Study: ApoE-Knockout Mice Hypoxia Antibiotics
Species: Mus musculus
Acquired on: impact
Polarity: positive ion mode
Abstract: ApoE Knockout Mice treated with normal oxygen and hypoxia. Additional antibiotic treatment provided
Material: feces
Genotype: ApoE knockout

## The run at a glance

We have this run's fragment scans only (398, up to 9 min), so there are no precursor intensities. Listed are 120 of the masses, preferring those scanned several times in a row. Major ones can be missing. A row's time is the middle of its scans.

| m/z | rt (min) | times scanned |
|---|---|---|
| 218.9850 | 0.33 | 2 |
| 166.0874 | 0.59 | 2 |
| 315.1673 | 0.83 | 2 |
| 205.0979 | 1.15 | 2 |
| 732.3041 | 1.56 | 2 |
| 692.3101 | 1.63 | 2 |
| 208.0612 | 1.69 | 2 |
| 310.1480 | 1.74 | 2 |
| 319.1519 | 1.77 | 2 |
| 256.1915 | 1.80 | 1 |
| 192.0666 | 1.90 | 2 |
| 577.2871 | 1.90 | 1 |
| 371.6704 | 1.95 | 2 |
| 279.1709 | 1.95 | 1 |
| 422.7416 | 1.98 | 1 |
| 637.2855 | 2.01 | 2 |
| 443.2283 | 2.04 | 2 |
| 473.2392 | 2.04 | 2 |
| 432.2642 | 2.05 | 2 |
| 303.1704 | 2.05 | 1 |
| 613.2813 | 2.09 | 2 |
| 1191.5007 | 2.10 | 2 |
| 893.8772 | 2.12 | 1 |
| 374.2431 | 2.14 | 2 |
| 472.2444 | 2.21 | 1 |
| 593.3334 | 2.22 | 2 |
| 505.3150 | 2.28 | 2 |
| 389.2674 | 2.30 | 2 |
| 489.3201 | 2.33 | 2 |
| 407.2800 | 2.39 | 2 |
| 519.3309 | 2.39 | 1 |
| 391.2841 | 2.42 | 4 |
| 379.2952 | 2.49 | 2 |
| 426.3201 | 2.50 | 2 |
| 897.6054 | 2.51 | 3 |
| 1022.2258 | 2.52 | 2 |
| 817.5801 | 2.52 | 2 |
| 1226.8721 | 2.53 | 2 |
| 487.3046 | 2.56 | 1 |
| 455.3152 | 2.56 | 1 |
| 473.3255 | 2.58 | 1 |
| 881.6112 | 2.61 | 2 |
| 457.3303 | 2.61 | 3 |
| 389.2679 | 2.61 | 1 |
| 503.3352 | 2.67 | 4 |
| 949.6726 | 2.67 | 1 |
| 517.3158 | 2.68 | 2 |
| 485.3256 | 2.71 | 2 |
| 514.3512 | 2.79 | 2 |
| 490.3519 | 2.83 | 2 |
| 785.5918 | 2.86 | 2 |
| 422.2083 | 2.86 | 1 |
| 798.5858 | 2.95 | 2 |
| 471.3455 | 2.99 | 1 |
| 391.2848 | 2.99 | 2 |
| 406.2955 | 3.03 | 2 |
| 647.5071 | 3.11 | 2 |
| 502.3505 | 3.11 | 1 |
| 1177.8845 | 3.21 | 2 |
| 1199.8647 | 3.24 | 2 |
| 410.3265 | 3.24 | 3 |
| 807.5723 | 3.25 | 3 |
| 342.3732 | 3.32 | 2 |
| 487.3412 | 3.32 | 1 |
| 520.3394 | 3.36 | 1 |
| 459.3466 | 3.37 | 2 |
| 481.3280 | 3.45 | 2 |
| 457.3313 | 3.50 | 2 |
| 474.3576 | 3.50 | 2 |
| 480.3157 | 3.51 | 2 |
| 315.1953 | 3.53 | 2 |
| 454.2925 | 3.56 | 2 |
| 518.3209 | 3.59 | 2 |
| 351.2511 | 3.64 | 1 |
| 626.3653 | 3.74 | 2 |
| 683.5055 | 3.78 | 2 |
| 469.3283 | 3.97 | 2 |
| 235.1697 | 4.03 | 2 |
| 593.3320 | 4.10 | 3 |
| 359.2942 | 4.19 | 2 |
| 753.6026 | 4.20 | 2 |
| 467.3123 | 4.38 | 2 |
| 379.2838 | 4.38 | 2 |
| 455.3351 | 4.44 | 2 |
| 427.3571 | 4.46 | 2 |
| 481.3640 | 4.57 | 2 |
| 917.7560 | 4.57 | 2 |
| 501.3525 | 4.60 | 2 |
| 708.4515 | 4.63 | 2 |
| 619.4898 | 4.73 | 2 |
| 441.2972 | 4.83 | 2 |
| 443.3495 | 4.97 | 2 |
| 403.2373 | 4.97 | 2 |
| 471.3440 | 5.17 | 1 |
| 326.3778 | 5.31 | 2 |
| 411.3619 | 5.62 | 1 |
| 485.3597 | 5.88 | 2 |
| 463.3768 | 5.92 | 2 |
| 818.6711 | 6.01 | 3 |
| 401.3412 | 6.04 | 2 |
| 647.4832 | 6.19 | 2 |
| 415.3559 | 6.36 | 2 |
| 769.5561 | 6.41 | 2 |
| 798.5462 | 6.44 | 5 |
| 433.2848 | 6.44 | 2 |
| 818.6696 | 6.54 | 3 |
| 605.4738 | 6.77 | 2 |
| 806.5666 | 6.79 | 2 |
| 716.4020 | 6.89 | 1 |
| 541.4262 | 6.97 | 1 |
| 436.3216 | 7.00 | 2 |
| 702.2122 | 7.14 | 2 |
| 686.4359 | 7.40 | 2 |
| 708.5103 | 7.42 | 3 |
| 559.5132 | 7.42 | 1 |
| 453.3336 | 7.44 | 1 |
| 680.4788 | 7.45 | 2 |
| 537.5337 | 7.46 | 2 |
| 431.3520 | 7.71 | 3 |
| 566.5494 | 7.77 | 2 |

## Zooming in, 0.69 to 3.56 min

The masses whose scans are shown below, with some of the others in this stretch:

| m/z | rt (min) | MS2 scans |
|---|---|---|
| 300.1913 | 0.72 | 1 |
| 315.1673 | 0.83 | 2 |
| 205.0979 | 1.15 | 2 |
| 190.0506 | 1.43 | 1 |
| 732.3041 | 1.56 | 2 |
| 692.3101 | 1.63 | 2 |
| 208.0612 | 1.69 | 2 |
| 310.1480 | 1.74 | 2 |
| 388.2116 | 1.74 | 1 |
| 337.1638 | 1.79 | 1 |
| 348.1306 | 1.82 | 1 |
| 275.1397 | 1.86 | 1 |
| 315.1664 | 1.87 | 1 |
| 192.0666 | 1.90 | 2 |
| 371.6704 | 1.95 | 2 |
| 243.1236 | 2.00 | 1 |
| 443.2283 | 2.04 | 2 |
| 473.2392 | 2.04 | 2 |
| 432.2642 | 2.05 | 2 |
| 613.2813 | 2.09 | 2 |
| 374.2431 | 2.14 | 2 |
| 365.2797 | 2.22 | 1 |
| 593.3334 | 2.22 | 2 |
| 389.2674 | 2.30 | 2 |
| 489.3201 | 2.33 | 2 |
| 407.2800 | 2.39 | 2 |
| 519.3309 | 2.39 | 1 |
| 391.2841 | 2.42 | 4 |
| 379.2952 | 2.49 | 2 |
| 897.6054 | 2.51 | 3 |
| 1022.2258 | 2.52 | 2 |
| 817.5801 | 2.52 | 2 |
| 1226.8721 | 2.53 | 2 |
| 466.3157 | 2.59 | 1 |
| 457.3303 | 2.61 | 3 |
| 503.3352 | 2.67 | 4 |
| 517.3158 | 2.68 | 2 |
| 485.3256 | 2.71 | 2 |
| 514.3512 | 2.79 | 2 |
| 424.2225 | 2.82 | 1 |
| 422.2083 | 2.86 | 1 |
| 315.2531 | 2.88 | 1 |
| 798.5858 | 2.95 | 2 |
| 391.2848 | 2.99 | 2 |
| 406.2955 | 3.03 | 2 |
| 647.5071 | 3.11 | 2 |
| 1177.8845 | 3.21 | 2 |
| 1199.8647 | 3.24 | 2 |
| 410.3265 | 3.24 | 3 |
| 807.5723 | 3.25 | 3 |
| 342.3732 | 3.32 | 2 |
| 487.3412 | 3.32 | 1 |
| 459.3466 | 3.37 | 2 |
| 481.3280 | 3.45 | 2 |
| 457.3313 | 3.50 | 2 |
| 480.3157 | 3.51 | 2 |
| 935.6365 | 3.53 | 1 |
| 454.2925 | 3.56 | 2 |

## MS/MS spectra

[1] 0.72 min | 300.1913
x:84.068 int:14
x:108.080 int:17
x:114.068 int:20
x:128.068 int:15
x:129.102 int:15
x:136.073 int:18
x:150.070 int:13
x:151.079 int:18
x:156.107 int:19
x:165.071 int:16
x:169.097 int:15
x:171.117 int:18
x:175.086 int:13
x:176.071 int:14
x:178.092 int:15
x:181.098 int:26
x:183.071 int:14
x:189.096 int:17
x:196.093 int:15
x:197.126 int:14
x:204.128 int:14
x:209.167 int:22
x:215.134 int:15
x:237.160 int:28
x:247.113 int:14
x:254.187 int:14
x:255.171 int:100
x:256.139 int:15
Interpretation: Mass differences fit CH3NO to 255.171, CH2O2 to 254.187. Tentative formulas, best first: C14H26N3O4+, score 0.38. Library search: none.

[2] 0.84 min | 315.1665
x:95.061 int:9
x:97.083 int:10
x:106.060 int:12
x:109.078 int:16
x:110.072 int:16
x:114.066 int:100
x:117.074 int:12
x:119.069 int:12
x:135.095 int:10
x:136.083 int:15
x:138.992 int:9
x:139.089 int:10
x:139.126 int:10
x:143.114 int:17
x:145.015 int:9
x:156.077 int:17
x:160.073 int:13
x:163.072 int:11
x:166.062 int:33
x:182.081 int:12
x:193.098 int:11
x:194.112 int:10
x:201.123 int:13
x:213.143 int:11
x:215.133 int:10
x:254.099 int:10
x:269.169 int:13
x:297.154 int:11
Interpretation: By mass alone: 119.069 C5H11O3+, 109.078 C6H9N2+, 95.061 C5H7N2+. No confident formula. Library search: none.

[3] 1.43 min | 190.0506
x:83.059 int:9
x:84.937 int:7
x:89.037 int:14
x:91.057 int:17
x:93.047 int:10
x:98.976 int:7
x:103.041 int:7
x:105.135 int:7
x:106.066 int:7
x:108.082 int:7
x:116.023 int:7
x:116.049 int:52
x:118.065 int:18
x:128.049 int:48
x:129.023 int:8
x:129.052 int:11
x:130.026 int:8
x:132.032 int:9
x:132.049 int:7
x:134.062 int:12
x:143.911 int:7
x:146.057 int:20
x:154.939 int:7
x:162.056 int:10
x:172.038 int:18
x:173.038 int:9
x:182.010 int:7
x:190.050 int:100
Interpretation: C10H8NO3+; most likely C10H7NO3 as [M+H]+. No structure assigned.

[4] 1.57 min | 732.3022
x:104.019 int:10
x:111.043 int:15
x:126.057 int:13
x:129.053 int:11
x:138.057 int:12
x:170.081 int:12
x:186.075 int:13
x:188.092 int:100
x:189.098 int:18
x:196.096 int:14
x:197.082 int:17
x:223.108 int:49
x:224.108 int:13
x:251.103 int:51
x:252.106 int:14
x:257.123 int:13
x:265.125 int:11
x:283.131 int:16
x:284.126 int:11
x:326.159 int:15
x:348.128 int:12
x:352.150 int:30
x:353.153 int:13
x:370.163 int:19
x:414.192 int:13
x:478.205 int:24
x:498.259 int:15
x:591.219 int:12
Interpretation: Tentative formulas, best first: C40H46NO12+, score 0.11; C33H50NO17+, score 0.11. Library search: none.

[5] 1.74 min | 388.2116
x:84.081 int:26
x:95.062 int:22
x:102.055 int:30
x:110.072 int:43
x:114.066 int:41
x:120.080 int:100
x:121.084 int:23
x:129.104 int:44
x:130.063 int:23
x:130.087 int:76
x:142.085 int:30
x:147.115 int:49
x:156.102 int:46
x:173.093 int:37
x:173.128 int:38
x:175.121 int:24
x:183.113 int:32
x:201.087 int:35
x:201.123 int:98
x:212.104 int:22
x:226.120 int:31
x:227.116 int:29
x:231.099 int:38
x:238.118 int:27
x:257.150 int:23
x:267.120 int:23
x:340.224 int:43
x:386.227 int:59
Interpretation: By mass alone: 102.055 C4H8NO2+, 95.062 C5H7N2+, 84.081 C5H10N+. Commonly read as 84.081 (lysine or pipecolate immonium), though other structures fit. No confident formula. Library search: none.

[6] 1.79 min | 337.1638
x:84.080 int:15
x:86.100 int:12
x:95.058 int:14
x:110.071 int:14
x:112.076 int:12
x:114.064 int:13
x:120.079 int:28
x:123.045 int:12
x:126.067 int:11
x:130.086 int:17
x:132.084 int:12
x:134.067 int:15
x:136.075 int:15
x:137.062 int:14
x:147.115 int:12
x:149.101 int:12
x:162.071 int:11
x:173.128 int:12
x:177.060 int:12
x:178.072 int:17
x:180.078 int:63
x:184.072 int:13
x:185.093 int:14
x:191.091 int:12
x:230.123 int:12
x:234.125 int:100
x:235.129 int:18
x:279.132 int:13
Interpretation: By mass alone: 84.080 C5H10N+. No confident formula. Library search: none.

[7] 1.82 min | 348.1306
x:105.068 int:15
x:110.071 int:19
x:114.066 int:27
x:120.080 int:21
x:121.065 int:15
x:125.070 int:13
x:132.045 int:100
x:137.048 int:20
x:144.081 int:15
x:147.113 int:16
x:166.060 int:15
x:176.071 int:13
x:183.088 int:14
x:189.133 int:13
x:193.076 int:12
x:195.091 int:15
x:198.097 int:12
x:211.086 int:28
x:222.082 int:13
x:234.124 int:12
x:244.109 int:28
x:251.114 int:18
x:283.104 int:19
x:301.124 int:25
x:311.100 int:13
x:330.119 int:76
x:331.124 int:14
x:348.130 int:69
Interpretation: Mass differences fit H2O to 330.119. No confident formula. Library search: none.

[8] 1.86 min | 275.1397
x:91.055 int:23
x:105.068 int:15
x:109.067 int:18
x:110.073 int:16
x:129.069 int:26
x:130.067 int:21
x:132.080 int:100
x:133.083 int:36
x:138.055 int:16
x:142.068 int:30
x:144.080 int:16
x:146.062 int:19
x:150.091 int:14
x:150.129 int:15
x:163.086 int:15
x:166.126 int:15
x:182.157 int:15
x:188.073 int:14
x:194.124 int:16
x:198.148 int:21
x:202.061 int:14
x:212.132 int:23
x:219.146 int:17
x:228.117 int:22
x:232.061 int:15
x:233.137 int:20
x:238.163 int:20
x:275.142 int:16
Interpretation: Best ion formula, uncertain: C15H19N2O3+. A better scan would help confirm this. Much of the strong signal is not assigned to this ion.

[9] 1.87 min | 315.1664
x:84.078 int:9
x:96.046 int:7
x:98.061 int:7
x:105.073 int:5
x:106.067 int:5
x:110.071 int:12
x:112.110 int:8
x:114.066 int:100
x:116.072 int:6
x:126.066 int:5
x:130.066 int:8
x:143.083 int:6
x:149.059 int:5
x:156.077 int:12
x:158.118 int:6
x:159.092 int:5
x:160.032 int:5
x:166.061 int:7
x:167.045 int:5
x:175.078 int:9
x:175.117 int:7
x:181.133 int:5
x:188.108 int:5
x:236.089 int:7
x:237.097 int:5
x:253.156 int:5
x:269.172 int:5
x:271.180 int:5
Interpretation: By mass alone: 116.072 C5H10NO2+. Tentative formulas, best first: C13H23N4O5+, score 0.09. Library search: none.

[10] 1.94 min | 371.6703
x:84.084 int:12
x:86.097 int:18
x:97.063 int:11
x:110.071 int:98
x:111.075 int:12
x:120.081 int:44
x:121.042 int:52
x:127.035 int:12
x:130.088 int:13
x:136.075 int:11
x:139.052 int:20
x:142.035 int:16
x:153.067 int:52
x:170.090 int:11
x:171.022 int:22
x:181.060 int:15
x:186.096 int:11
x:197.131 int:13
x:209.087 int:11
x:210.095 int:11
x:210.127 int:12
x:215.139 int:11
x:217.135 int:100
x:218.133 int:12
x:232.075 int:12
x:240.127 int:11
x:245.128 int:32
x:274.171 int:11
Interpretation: By mass alone: 86.097 C5H12N+. Commonly read as 86.097 (leucine or isoleucine immonium), though other structures fit. No confident formula. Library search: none.

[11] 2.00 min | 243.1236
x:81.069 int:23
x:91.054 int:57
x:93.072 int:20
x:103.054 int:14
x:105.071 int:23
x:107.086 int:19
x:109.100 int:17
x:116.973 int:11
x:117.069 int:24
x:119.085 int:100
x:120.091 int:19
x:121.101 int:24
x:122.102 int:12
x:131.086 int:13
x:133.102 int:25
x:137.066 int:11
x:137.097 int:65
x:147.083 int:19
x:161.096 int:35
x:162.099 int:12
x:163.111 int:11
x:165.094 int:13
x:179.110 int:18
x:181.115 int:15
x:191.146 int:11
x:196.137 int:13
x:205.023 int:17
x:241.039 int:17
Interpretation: C12H19O5+; most likely C12H18O5 as [M+H]+. No structure assigned.
Peaks:
163.111 = C11H15O+ (loss of CH4O4)
161.096 = C11H13O+
137.097 = C9H13O+ (loss of C3H6O4)
133.102 = C10H13+ (loss of C2H6O5)
131.086 = C10H11+
121.101 = C9H13+ (loss of C3H6O5)
119.085 = C9H11+ (loss of C3H8O5)
117.069 = C9H9+
109.100 = C8H13+ (loss of C4H6O5)
107.086 = C8H11+ (loss of C4H8O5)
105.071 = C8H9+ (loss of C4H10O5)
103.054 = C8H7+
93.072 = C7H9+ (loss of C5H10O5)
91.054 = C7H7+ (loss of C5H12O5)
81.069 = C6H9+ (loss of C6H10O5)

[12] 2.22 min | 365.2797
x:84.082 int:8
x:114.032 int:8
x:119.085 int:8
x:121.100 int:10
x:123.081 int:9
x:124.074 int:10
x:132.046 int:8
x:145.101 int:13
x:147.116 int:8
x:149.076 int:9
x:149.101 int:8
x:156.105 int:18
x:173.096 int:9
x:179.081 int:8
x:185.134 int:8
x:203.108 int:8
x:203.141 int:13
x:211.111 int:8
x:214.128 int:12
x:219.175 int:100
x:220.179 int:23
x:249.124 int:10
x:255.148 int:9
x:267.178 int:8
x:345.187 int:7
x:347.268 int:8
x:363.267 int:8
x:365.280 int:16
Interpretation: Best ion formula, uncertain: C21H37N2O3+. A better scan would help confirm this.
Peaks:
365.280 = C21H37N2O3+ (precursor)
347.268 = C21H35N2O2+ (loss of H2O)
219.175 = C15H23O+ (loss of C6H14N2O2)
203.141 = C9H19N2O3+ (loss of C12H18)
185.134 = C14H17+
179.081 = C9H11N2O2+ (loss of C12H26O)
173.096 = C12H13O+
147.116 = C11H15+
145.101 = C11H13+
132.046 = C8H6NO+
123.081 = C8H11O+
121.100 = C9H13+
119.085 = C9H11+
84.082 = C5H10N+

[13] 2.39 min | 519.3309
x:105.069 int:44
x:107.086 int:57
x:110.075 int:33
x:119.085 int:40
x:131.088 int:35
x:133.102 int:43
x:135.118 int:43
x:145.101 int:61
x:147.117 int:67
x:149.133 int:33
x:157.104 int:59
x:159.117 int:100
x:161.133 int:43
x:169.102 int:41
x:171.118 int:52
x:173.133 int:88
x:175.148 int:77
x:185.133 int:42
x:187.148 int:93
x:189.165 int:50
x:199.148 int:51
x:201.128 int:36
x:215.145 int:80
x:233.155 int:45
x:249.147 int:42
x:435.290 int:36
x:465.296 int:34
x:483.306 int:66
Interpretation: Best ion formula, uncertain: C30H47O7+.
Peaks:
435.290 = C29H39O3+
249.147 = C15H21O3+
233.155 = C15H21O2+
215.145 = C15H19O+
201.128 = C14H17O+
199.148 = C15H19+
189.165 = C14H21+
187.148 = C14H19+
185.133 = C14H17+
175.148 = C13H19+
173.133 = C13H17+
171.118 = C13H15+
169.102 = C13H13+
161.133 = C12H17+
159.117 = C12H15+
149.133 = C11H17+
147.117 = C11H15+
145.101 = C11H13+
135.118 = C10H15+
133.102 = C10H13+
131.088 = C10H11+
119.085 = C9H11+
107.086 = C8H11+
105.069 = C8H9+

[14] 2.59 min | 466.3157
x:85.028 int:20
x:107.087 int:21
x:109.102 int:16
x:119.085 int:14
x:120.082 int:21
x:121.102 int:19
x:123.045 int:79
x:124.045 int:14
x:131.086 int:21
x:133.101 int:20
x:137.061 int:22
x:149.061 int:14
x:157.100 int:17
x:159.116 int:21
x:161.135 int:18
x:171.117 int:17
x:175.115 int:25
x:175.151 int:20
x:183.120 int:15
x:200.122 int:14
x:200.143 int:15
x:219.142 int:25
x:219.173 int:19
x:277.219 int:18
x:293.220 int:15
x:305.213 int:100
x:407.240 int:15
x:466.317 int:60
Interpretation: Best ion formula, uncertain: C26H44NO6+.
Peaks:
466.317 = C26H44NO6+ (precursor)
407.240 = C23H35O6+ (loss of C3H9N)
305.213 = C19H29O3+ (loss of C7H15NO3)
277.219 = C18H29O2+ (loss of C8H15NO4)
219.173 = C15H23O+
200.143 = C14H18N+
171.117 = C13H15+
159.116 = C12H15+
149.061 = C9H9O2+
137.061 = C8H9O2+
133.101 = C10H13+
131.086 = C10H11+
123.045 = C7H7O2+
121.102 = C9H13+
120.082 = C8H10N+
119.085 = C9H11+
109.102 = C8H13+
107.087 = C8H11+
85.028 = C4H5O2+

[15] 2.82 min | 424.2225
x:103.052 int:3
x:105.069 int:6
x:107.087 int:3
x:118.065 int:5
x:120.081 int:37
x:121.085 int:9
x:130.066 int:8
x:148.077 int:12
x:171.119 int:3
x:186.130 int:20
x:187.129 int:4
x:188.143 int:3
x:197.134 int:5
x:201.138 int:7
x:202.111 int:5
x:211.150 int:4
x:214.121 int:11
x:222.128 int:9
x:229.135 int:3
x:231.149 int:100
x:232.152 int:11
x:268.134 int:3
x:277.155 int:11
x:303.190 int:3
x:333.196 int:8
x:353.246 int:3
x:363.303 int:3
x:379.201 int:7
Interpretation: C24H30N3O4+; most likely C24H29N3O4 as [M+H]+. No structure assigned. Class: Carboxylic acids and derivatives. A better scan would help confirm this.
Peaks:
379.201 = C23H27N2O3+ (loss of CH3NO)
333.196 = C22H25N2O+ (loss of C2H5NO3)
277.155 = C15H21N2O3+ (loss of C9H9NO)
231.149 = C14H19N2O+ (loss of C10H11NO3)
222.128 = C16H16N+
211.150 = C16H19+
201.138 = C13H17N2+
197.134 = C15H17+
186.130 = C13H16N+
148.077 = C9H10NO+
130.066 = C9H8N+
120.081 = C8H10N+
118.065 = C8H8N+
105.069 = C8H9+

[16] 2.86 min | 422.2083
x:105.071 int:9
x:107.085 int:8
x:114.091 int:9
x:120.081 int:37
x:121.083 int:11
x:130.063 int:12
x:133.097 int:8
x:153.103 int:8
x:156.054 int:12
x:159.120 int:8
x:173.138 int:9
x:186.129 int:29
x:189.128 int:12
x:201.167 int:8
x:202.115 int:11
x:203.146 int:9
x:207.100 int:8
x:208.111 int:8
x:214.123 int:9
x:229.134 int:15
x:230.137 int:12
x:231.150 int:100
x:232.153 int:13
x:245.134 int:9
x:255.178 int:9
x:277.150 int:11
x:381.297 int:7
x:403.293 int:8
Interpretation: No confident formula. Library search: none.

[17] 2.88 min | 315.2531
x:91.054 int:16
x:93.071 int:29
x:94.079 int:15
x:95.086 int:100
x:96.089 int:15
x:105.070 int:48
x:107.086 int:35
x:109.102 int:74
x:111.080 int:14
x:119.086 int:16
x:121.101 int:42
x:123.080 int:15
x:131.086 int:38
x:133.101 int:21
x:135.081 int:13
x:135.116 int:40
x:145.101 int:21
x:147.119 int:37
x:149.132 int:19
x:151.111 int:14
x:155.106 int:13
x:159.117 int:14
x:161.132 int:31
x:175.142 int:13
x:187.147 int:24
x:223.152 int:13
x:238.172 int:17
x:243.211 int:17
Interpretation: C18H35O4+; most likely C18H34O4 as [M+H]+. No structure assigned.
Peaks:
243.211 = C18H27+
161.132 = C12H17+
159.117 = C12H15+
155.106 = C9H15O2+ (loss of C9H20O2)
151.111 = C10H15O+
149.132 = C11H17+
147.119 = C11H15+
145.101 = C11H13+
135.116 = C10H15+
135.081 = C9H11O+
133.101 = C10H13+
131.086 = C10H11+
123.080 = C8H11O+
121.101 = C9H13+
119.086 = C9H11+
111.080 = C7H11O+
109.102 = C8H13+
107.086 = C8H11+
105.070 = C8H9+
95.086 = C7H11+
93.071 = C7H9+
91.054 = C7H7+

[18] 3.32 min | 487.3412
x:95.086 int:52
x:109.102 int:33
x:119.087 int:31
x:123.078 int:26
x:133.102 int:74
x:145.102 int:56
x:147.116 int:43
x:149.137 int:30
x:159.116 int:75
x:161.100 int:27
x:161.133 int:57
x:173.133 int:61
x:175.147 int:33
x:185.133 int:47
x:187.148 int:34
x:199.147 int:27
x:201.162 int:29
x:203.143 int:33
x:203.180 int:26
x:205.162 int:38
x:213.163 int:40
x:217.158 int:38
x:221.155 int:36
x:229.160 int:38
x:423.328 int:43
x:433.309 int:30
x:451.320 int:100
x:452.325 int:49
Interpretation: Composition C30H47O5+; not identified further. A better scan would help confirm this.
Peaks:
451.320 = C30H43O3+ (loss of 2 H2O)
433.309 = C30H41O2+ (loss of 3 H2O)
423.328 = C29H43O2+ (loss of CH2O2 + H2O)
229.160 = C16H21O+
221.155 = C14H21O2+
217.158 = C15H21O+
213.163 = C16H21+
205.162 = C14H21O+
203.180 = C15H23+
203.143 = C14H19O+
201.162 = C15H21+
199.147 = C15H19+
187.148 = C14H19+
185.133 = C14H17+
175.147 = C13H19+
173.133 = C13H17+
161.133 = C12H17+
159.116 = C12H15+
147.116 = C11H15+
145.102 = C11H13+
133.102 = C10H13+
119.087 = C9H11+
109.102 = C8H13+
95.086 = C7H11+

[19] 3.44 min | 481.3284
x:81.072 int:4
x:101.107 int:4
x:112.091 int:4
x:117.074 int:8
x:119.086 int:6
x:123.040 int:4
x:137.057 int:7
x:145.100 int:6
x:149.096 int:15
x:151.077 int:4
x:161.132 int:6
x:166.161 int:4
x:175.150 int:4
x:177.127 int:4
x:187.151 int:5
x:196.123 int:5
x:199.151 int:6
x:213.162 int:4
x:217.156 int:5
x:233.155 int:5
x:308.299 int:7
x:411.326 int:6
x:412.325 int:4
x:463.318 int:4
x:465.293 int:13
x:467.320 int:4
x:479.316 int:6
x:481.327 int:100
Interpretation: C29H46NaO4+; most likely C29H46O4 as [M+Na]+. No structure assigned. Another ion of the same compound would help confirm this.
Peaks:
481.327 = C29H46NaO4+ (precursor)
463.318 = C29H44NaO3+ (loss of H2O)
233.155 = C15H21O2+
217.156 = C13H22NaO+
199.151 = C15H19+
187.151 = C14H19+
175.150 = C13H19+
151.077 = C9H11O2+
137.057 = C6H10NaO2+
119.086 = C9H11+
81.072 = C6H9+

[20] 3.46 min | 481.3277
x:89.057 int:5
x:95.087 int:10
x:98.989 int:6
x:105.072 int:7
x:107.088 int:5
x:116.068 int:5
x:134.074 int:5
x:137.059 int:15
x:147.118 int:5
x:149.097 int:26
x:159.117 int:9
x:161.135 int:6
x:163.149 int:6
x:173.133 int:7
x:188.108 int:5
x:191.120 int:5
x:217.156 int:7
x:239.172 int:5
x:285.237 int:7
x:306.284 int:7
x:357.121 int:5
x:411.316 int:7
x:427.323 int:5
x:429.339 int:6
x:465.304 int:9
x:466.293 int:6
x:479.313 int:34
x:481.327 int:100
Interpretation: Composition C29H46NaO4+; not identified further. Another ion of the same compound would help confirm this.

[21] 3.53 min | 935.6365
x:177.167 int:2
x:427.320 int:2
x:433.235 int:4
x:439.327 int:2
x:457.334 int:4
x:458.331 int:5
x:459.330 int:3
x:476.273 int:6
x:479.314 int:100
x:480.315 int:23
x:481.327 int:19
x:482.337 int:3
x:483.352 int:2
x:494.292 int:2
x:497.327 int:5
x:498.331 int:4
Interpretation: Best ion formula, uncertain: C58H88NaO8+.
Peaks:
481.327 = C29H46NaO4+

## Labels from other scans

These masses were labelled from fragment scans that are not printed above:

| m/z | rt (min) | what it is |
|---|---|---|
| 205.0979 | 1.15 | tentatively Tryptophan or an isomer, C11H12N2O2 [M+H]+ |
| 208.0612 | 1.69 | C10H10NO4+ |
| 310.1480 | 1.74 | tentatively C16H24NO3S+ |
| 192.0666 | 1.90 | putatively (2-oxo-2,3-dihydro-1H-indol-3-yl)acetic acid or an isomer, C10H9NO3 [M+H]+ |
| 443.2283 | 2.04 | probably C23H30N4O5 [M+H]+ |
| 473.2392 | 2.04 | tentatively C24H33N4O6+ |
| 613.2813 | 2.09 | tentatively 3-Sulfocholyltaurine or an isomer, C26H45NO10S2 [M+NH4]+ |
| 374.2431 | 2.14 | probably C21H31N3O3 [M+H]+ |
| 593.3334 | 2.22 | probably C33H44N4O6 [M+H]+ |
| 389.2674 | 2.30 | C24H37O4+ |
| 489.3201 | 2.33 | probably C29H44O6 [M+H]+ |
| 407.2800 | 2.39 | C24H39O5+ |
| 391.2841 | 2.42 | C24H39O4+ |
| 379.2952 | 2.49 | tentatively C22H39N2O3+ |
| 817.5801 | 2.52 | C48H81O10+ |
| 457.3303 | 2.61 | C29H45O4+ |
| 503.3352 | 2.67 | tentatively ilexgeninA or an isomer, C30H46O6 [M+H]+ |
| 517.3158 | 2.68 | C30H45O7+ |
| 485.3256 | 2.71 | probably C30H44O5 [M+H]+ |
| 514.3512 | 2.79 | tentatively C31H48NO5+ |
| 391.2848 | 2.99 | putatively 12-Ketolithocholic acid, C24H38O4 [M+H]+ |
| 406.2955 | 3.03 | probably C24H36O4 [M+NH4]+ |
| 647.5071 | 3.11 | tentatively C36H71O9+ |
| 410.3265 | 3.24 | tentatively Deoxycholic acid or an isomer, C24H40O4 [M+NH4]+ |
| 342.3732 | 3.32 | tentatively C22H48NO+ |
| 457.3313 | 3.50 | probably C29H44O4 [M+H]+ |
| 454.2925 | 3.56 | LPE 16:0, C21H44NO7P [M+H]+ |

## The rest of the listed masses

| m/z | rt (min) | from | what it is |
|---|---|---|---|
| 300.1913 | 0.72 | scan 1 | not assigned |
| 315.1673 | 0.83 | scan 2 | not assigned |
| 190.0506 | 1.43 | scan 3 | probably C10H7NO3 [M+H]+ |
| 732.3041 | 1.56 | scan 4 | not assigned |
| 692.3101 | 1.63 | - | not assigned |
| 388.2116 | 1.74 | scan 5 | not assigned |
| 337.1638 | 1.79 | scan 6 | not assigned |
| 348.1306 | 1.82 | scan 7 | not assigned |
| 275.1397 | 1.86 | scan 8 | tentatively C15H19N2O3+ (the spectrum may be mixed) |
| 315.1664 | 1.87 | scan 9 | not assigned |
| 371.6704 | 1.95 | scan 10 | not assigned |
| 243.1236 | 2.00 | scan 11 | probably C12H18O5 [M+H]+ |
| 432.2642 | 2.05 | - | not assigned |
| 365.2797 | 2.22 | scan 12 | tentatively C21H37N2O3+ |
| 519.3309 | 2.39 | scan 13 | tentatively C30H47O7+ |
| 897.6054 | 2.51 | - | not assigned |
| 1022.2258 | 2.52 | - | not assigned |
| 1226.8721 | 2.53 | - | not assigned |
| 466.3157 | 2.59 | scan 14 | tentatively C26H44NO6+ |
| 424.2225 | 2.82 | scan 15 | probably C24H29N3O4 [M+H]+ |
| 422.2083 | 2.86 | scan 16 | not assigned |
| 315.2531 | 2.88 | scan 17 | probably C18H34O4 [M+H]+ |
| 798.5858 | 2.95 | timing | probably [2M+NH4]+ of the molecule that gives 391.2848 (putatively 12-Ketolithocholic acid) |
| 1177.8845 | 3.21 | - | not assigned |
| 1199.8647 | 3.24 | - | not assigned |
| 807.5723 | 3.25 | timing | probably [2M+Na]+ of the molecule that gives 410.3265 (tentatively Deoxycholic acid or an isomer) |
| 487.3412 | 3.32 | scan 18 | probably C30H47O5+ |
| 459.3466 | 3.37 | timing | probably [M+H]+ of the molecule that gives 481.3280 (C29H46O4) |
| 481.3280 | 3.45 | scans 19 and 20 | probably C29H46O4 [M+Na]+ |
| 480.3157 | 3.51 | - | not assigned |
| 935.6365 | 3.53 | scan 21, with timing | probably [2M+Na]+ of the molecule that gives 457.3313 (C29H44O4) |

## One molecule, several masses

- At 2.99 min, 2 masses probably come from one molecule, putatively 12-Ketolithocholic acid (C24H38O4): 391.2848 [M+H]+ and 798.5858 [2M+NH4]+.
- At 3.24 min, 2 masses probably come from one molecule, tentatively Deoxycholic acid or an isomer (C24H40O4): 410.3265 [M+NH4]+ and 807.5723 [2M+Na]+.
- At 3.45 min, 2 masses probably come from one molecule, C29H46O4: 481.3280 [M+Na]+ and 459.3466 [M+H]+.
- At 3.50 min, 2 masses probably come from one molecule, C29H44O4: 457.3313 [M+H]+ and 935.6365 [2M+Na]+.